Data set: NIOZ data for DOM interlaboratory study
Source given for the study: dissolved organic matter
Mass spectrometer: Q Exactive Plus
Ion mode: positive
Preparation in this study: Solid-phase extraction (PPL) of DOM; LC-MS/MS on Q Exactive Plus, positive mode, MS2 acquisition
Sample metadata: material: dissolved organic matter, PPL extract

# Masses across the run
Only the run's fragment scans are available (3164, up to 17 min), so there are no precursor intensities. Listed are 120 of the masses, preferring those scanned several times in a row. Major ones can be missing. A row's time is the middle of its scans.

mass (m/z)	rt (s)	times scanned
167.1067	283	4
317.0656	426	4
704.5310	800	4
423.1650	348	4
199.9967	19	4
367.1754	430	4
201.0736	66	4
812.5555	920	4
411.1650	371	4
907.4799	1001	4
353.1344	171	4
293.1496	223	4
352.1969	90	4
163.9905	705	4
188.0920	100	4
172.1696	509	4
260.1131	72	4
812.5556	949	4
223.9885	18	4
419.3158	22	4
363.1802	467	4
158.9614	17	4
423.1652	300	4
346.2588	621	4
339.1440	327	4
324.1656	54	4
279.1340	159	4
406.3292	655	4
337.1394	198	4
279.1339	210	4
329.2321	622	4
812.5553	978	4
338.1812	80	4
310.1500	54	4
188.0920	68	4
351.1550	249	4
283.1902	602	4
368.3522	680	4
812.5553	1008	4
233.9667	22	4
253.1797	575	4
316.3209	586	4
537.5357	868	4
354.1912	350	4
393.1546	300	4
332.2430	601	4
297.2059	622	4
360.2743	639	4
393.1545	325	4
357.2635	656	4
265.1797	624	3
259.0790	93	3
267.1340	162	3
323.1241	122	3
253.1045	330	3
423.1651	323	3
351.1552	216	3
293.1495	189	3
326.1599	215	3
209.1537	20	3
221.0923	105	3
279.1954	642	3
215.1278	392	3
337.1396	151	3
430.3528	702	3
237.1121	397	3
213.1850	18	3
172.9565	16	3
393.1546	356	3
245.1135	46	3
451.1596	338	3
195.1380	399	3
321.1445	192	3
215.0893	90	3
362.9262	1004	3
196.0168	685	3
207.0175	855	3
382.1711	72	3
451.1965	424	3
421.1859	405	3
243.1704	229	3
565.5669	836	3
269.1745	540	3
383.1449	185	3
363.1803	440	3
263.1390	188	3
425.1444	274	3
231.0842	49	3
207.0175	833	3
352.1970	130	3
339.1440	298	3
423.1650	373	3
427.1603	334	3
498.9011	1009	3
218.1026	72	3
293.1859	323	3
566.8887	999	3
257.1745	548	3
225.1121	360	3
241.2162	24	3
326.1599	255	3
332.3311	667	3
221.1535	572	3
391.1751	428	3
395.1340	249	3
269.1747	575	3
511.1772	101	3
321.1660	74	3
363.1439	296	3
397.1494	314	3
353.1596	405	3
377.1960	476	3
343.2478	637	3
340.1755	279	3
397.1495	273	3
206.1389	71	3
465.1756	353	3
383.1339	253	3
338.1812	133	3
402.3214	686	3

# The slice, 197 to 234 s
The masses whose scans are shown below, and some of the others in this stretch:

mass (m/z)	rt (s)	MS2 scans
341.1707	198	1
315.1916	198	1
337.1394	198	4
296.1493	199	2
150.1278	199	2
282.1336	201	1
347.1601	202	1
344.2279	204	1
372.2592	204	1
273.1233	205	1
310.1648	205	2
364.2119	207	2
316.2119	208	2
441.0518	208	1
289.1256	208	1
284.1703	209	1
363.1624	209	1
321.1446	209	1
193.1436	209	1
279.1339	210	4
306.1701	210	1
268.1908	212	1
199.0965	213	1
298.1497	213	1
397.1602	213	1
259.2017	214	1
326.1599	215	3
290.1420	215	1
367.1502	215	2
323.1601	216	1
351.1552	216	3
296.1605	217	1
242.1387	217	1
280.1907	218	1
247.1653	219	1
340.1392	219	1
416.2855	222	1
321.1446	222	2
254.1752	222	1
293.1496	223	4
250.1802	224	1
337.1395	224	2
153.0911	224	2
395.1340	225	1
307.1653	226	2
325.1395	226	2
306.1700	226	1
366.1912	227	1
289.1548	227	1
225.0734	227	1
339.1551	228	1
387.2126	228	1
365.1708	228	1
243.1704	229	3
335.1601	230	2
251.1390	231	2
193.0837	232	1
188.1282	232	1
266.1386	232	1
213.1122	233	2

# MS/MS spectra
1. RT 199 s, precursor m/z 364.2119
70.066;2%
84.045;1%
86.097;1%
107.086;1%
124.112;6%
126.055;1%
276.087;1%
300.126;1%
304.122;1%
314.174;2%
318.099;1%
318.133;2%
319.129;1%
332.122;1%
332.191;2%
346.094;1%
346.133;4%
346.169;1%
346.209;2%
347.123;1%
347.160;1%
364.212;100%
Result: Tentative composition C20H30NO5+.

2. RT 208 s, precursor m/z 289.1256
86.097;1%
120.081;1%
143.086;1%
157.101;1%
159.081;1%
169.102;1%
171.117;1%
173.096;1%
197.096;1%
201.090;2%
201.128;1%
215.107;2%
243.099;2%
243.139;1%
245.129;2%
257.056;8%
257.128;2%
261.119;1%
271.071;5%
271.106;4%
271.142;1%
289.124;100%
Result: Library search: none. No formula scored well. Fragments with one fitting formula: 171.117 C13H15+, 169.102 C13H13+, 143.086 C11H11+, 120.081 C8H10N+, 86.097 C5H12N+.

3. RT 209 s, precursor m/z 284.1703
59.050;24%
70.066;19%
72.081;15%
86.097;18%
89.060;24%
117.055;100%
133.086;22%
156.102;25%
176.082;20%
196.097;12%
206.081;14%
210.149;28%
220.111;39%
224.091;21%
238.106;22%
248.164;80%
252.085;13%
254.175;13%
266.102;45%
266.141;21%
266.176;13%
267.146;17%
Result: Ion formula C11H26NO7+; adduct and structure open. This scan alone may not settle the call.

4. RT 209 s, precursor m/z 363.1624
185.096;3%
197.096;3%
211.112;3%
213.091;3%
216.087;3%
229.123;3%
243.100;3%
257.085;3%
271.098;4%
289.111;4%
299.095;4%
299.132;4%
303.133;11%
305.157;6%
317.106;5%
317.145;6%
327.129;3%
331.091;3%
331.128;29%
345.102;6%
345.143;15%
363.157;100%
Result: Likely calcium adduct ion: CaC14H31N2O4S+.

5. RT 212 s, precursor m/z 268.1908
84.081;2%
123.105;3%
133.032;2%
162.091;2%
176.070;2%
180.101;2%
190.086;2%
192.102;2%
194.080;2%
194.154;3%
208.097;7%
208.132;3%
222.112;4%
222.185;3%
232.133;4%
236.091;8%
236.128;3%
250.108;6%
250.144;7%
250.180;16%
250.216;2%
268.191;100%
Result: Ion formula C15H26NO3+; adduct and structure open.

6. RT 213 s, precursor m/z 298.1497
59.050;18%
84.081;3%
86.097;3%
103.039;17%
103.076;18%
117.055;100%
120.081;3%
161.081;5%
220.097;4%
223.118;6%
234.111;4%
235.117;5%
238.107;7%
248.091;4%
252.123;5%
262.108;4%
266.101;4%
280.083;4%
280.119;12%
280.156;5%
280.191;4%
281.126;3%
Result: Tentatively COC(=O)COCCOCCOCCOCC(=O)O (C11H20O8, [M+NH4]+).
Peak formulas, by exact mass:
  m/z 59.050 C3H7O+
  m/z 103.039 C4H7O3+
  m/z 103.076 C5H11O2+
  m/z 117.055 C5H9O3+
  m/z 161.081 C7H13O4+
  m/z 223.118 C9H19O6+ (loss of C2H5NO2)
Ranked candidates for C11H20O8 [M+NH4]+:
  COC(=O)COCCOCCOCCOCC(=O)O 53%
  none of these 47%

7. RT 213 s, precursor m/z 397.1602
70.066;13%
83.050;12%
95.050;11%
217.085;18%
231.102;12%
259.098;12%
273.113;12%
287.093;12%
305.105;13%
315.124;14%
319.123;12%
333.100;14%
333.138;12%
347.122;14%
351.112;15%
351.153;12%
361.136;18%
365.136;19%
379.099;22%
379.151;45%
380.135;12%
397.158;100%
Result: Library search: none. No formula scored well. Precursor loses NH3 to 380.135, H2O to 379.151, CH4O to 365.136. Fragments with one fitting formula: 95.050 C6H7O+, 83.050 C5H7O+.

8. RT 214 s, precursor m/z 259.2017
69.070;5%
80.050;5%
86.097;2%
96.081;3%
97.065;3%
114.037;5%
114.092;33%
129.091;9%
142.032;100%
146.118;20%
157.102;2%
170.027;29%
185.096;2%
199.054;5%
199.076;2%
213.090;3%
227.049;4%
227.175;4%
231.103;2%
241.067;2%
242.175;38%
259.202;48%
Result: Ion C13H27N2O3+, likely [M+H]+ of C13H26N2O3; structure open.

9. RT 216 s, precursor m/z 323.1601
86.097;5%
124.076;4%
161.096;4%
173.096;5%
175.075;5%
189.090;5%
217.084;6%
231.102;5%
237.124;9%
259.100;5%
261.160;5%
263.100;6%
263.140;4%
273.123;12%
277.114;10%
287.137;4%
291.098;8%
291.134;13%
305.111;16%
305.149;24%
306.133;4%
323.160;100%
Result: Tentative composition C16H23N2O5+.

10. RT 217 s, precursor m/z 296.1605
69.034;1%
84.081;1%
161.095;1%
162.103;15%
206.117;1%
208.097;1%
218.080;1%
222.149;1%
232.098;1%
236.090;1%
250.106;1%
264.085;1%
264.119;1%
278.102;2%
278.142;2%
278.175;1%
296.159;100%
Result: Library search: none. Ranked ion formulas (unconfirmed): C14H22N3O4+ 0.27. Fragments with one fitting formula: 162.103 C9H12N3+, 84.081 C5H10N+.

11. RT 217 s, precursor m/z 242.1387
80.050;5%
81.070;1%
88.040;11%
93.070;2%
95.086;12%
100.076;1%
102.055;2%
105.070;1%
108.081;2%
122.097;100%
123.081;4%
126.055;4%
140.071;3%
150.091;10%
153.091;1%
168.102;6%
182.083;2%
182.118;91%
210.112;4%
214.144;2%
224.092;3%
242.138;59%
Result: Tentatively C=C(C)C1CNC(C(=O)OC)C1CC(=O)OC (C12H19NO4, [M+H]+). Likely class: Carboxylic acids and derivatives.
Peak formulas, by exact mass:
  m/z 80.050 C5H6N+
  m/z 88.040 C3H6NO2+
  m/z 95.086 C7H11+
  m/z 122.097 C8H12N+
  m/z 150.091 C9H12NO+ (loss of C3H8O3)
  m/z 168.102 C9H14NO2+ (loss of C3H6O2)
  m/z 182.118 C10H16NO2+ (loss of C2H4O2)
  m/z 210.112 C11H16NO3+ (loss of CH4O)
  m/z 242.138 precursor
Ranked candidates for C12H19NO4 [M+H]+:
  C=C(C)C1CNC(C(=O)OC)C1CC(=O)OC 63%
  none of these 37%

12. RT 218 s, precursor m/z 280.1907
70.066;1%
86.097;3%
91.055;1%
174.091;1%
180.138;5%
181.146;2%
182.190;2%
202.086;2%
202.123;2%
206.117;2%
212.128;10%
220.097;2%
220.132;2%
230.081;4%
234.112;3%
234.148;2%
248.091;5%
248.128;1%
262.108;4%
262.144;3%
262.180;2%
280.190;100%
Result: Tentative composition C16H26NO3+.

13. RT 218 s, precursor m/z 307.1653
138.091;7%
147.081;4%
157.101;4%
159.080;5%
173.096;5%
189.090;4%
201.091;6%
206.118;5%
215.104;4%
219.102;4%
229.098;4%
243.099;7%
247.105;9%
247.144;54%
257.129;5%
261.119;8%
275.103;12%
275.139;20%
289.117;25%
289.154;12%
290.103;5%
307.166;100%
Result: Tentative composition C16H23N2O4+.
Peak formulas, by exact mass:
  m/z 138.091 C8H12NO+
  m/z 147.081 C10H11O+
  m/z 157.101 C12H13+
  m/z 159.080 C11H11O+
  m/z 173.096 C12H13O+
  m/z 206.118 C12H16NO2+
  m/z 215.104 C9H15N2O4+ (loss of C7H8)
  m/z 219.102 C13H15O3+ (loss of C3H8N2O)
  m/z 229.098 C13H13N2O2+
  m/z 247.144 C14H19N2O2+ (loss of C2H4O2)
  m/z 257.129 C15H17N2O2+
  m/z 275.139 C15H19N2O3+ (loss of CH4O)
  m/z 307.166 precursor

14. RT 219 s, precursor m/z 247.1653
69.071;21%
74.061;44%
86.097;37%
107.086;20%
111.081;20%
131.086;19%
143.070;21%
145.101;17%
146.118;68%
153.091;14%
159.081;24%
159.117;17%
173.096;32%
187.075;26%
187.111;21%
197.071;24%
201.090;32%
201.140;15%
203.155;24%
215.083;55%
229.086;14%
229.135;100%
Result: Ion formula C11H23N2O4+; adduct and structure open. This scan alone may not settle the call.

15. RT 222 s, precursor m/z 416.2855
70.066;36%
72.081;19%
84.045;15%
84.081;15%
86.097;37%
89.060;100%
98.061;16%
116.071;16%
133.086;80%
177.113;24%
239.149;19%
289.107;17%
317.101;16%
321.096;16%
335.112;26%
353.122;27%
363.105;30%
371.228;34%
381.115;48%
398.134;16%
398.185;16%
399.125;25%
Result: Ion formula C18H42NO9+; adduct and structure open. This scan alone may not settle the call.
Peak formulas, by exact mass:
  m/z 89.060 C4H9O2+
  m/z 133.086 C6H13O3+
  m/z 177.113 C8H17O4+
  m/z 239.149 C10H23O6+
  m/z 371.228 C16H35O9+ (loss of C2H7N)

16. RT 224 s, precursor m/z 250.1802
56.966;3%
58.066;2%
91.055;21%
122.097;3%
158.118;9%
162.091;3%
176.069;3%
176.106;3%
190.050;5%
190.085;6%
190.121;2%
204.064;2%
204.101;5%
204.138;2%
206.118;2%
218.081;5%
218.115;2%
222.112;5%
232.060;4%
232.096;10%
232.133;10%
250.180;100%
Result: Ion formula C15H24NO2+; adduct and structure open.

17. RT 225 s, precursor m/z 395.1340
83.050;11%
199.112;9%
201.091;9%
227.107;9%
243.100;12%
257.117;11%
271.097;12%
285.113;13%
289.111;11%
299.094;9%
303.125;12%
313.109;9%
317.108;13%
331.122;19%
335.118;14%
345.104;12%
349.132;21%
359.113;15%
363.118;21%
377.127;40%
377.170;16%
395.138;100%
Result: Likely calcium adduct ion: CaC13H29N3O6S+.

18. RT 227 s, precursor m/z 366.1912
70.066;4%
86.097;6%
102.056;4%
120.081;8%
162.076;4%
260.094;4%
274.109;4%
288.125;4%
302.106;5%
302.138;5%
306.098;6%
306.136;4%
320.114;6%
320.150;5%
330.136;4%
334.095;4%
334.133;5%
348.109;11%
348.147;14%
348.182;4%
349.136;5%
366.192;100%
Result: Tentative composition C19H28NO6+.

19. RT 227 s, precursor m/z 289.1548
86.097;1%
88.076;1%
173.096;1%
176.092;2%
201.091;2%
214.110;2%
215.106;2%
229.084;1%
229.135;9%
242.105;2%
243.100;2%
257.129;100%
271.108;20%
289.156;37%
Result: Tentatively COC(=O)c1ccc(C)cc1C1=NC(C)(C(C)C)C(=O)N1 (C16H20N2O3, [M+H]+).
Peak formulas, by exact mass:
  m/z 229.135 C14H17N2O+ (loss of C2H4O2)
  m/z 257.129 C15H17N2O2+ (loss of CH4O)
  m/z 289.156 precursor
Ranked candidates for C16H20N2O3 [M+H]+:
  COC(=O)c1ccc(C)cc1C1=NC(C)(C(C)C)C(=O)N1 62%
  Imazamethabenz methyl (meta), COC(=O)c1cc(C)ccc1C1=NC(C)(C(C)C)C(=O)N1 16%
  Rollipyrrole, C=CC1=C(C)C(=O)NC1(C=C1NC(=O)C(CC)=C1C)OC 6%
  CCC1=C(C)C(=O)NC1=Cc1[nH]c(C)c(C(=O)OC)c1C 4%
  none of these 12%

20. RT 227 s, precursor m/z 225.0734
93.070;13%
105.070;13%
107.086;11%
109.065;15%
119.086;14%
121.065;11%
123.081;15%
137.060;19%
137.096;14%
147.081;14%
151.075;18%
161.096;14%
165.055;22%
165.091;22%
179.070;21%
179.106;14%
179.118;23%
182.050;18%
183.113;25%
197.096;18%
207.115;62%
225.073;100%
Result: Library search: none. No formula scored well. Fragments with one fitting formula: 123.081 C8H11O+, 109.065 C7H9O+, 93.070 C7H9+.

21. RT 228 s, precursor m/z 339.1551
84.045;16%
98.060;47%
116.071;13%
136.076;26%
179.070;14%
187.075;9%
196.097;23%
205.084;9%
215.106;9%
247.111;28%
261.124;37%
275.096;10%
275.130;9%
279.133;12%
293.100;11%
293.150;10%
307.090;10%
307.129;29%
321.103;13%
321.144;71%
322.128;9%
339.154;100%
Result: Ion C16H23N2O6+, likely [M+H]+ of C16H22N2O6; structure open.

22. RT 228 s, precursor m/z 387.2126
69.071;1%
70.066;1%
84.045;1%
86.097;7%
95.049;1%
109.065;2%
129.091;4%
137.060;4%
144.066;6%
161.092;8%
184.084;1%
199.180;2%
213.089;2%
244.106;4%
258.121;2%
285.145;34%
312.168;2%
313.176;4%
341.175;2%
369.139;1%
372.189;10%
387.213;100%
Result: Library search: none. Ranked ion formulas (unconfirmed): C18H31N2O7+ 0.39. Fragments with one fitting formula: 161.092 C6H13N2O3+, 144.066 C6H10NO3+, 129.091 C7H13O2+, 109.065 C7H9O+, 86.097 C5H12N+. Possible markers: 86.097 (leucine or isoleucine immonium).

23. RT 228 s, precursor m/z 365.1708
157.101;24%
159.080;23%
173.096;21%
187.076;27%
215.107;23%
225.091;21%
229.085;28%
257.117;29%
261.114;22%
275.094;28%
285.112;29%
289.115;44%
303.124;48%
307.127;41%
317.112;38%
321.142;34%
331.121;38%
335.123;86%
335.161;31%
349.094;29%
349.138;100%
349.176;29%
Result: Ion C18H25N2O6+, likely [M+NH4]+ of C18H21NO6; structure open. This scan alone may not settle the call.
Peak formulas, by exact mass:
  m/z 157.101 C12H13+
  m/z 159.080 C11H11O+
  m/z 173.096 C12H13O+
  m/z 187.076 C12H11O2+
  m/z 215.107 C14H15O2+
  m/z 225.091 C15H13O2+
  m/z 275.094 C18H13NO2+•
  m/z 285.112 C17H17O4+
  m/z 303.124 C17H19O5+ (loss of CH6N2O)
  m/z 335.161 C17H23N2O5+ (loss of CH2O)

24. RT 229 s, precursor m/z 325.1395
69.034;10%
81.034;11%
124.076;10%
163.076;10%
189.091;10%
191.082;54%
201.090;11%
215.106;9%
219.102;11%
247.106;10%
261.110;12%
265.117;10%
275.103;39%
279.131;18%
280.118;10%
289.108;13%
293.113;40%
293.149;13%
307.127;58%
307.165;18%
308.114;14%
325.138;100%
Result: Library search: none. No formula scored well. Precursor loses NH3 to 308.114, CH4O to 293.113, CH3NO to 280.118. Fragments with one fitting formula: 124.076 C7H10NO+, 81.034 C5H5O+, 69.034 C4H5O+.

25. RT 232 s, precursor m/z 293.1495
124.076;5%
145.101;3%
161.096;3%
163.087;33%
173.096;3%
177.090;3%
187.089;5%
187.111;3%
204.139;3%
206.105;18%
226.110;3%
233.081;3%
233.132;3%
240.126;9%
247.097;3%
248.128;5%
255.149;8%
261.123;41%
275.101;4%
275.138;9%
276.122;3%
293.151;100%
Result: Ion C15H21N2O4+, likely [M+H]+ of C15H20N2O4; structure open.
Peak formulas, by exact mass:
  m/z 124.076 C7H10NO+
  m/z 145.101 C11H13+
  m/z 161.096 C11H13O+
  m/z 163.087 C9H11N2O+
  m/z 173.096 C12H13O+
  m/z 187.111 C13H15O+
  m/z 204.139 C13H18NO+ (loss of C2H3NO3)
  m/z 206.105 C11H14N2O2+•
  m/z 233.081 C13H13O4+ (loss of C2H8N2)
  m/z 240.126 C15H16N2O+•
  m/z 247.097 C14H15O4+ (loss of CH6N2)
  m/z 248.128 C14H18NO3+ (loss of CH3NO)
  m/z 261.123 C14H17N2O3+ (loss of CH4O)
  m/z 293.151 precursor

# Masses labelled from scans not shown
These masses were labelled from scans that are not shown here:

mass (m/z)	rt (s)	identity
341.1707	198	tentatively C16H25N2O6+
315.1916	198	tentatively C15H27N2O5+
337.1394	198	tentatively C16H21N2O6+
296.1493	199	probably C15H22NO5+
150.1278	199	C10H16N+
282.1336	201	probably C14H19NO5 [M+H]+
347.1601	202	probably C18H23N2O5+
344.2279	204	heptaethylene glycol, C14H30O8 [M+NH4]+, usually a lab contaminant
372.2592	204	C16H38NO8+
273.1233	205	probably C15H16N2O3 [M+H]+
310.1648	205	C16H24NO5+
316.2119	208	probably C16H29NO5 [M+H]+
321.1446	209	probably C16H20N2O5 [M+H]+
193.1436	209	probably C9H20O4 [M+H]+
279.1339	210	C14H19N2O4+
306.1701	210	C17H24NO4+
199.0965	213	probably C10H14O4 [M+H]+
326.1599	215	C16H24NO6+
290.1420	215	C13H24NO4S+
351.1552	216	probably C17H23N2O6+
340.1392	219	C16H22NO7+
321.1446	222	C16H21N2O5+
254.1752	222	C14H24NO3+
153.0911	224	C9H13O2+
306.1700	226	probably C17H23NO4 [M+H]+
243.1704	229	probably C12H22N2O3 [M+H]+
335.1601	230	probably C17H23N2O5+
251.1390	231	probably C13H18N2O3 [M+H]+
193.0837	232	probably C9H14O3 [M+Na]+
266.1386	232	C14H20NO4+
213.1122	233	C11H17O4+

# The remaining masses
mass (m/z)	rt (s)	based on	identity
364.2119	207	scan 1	tentatively C20H30NO5+
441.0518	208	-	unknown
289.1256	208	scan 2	unknown
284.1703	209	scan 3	probably C11H26NO7+
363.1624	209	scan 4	probably a calcium adduct ion
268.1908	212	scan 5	probably C15H26NO3+
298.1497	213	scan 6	tentatively COC(=O)COCCOCCOCCOCC(=O)O, C11H20O8 [M+NH4]+, usually a lab contaminant
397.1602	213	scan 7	unknown
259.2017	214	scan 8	probably C13H26N2O3 [M+H]+
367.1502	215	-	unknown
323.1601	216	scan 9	tentatively C16H23N2O5+
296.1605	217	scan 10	unknown
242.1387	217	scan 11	tentatively C=C(C)C1CNC(C(=O)OC)C1CC(=O)OC, C12H19NO4 [M+H]+
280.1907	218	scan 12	tentatively C16H26NO3+
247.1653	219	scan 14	probably C11H23N2O4+
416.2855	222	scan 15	probably C18H42NO9+
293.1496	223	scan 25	probably C15H20N2O4 [M+H]+
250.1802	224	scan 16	probably C15H24NO2+
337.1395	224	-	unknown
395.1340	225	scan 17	probably a calcium adduct ion
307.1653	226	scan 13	tentatively C16H23N2O4+
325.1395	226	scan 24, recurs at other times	unknown (perhaps background, or a peak's tail)
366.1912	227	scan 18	tentatively C19H28NO6+
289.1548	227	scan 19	tentatively COC(=O)c1ccc(C)cc1C1=NC(C)(C(C)C)C(=O)N1, C16H20N2O3 [M+H]+
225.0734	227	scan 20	unknown
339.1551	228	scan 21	probably C16H22N2O6 [M+H]+
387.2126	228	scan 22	unknown
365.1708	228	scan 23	probably C18H21NO6 [M+NH4]+
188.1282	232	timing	probably [M+NH4]+ of the molecule that gives 193.0837 (C9H14O3)

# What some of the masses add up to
- At 232 s, 2 masses probably come from one molecule, C9H14O3: 193.0837 [M+Na]+ and 188.1282 [M+NH4]+.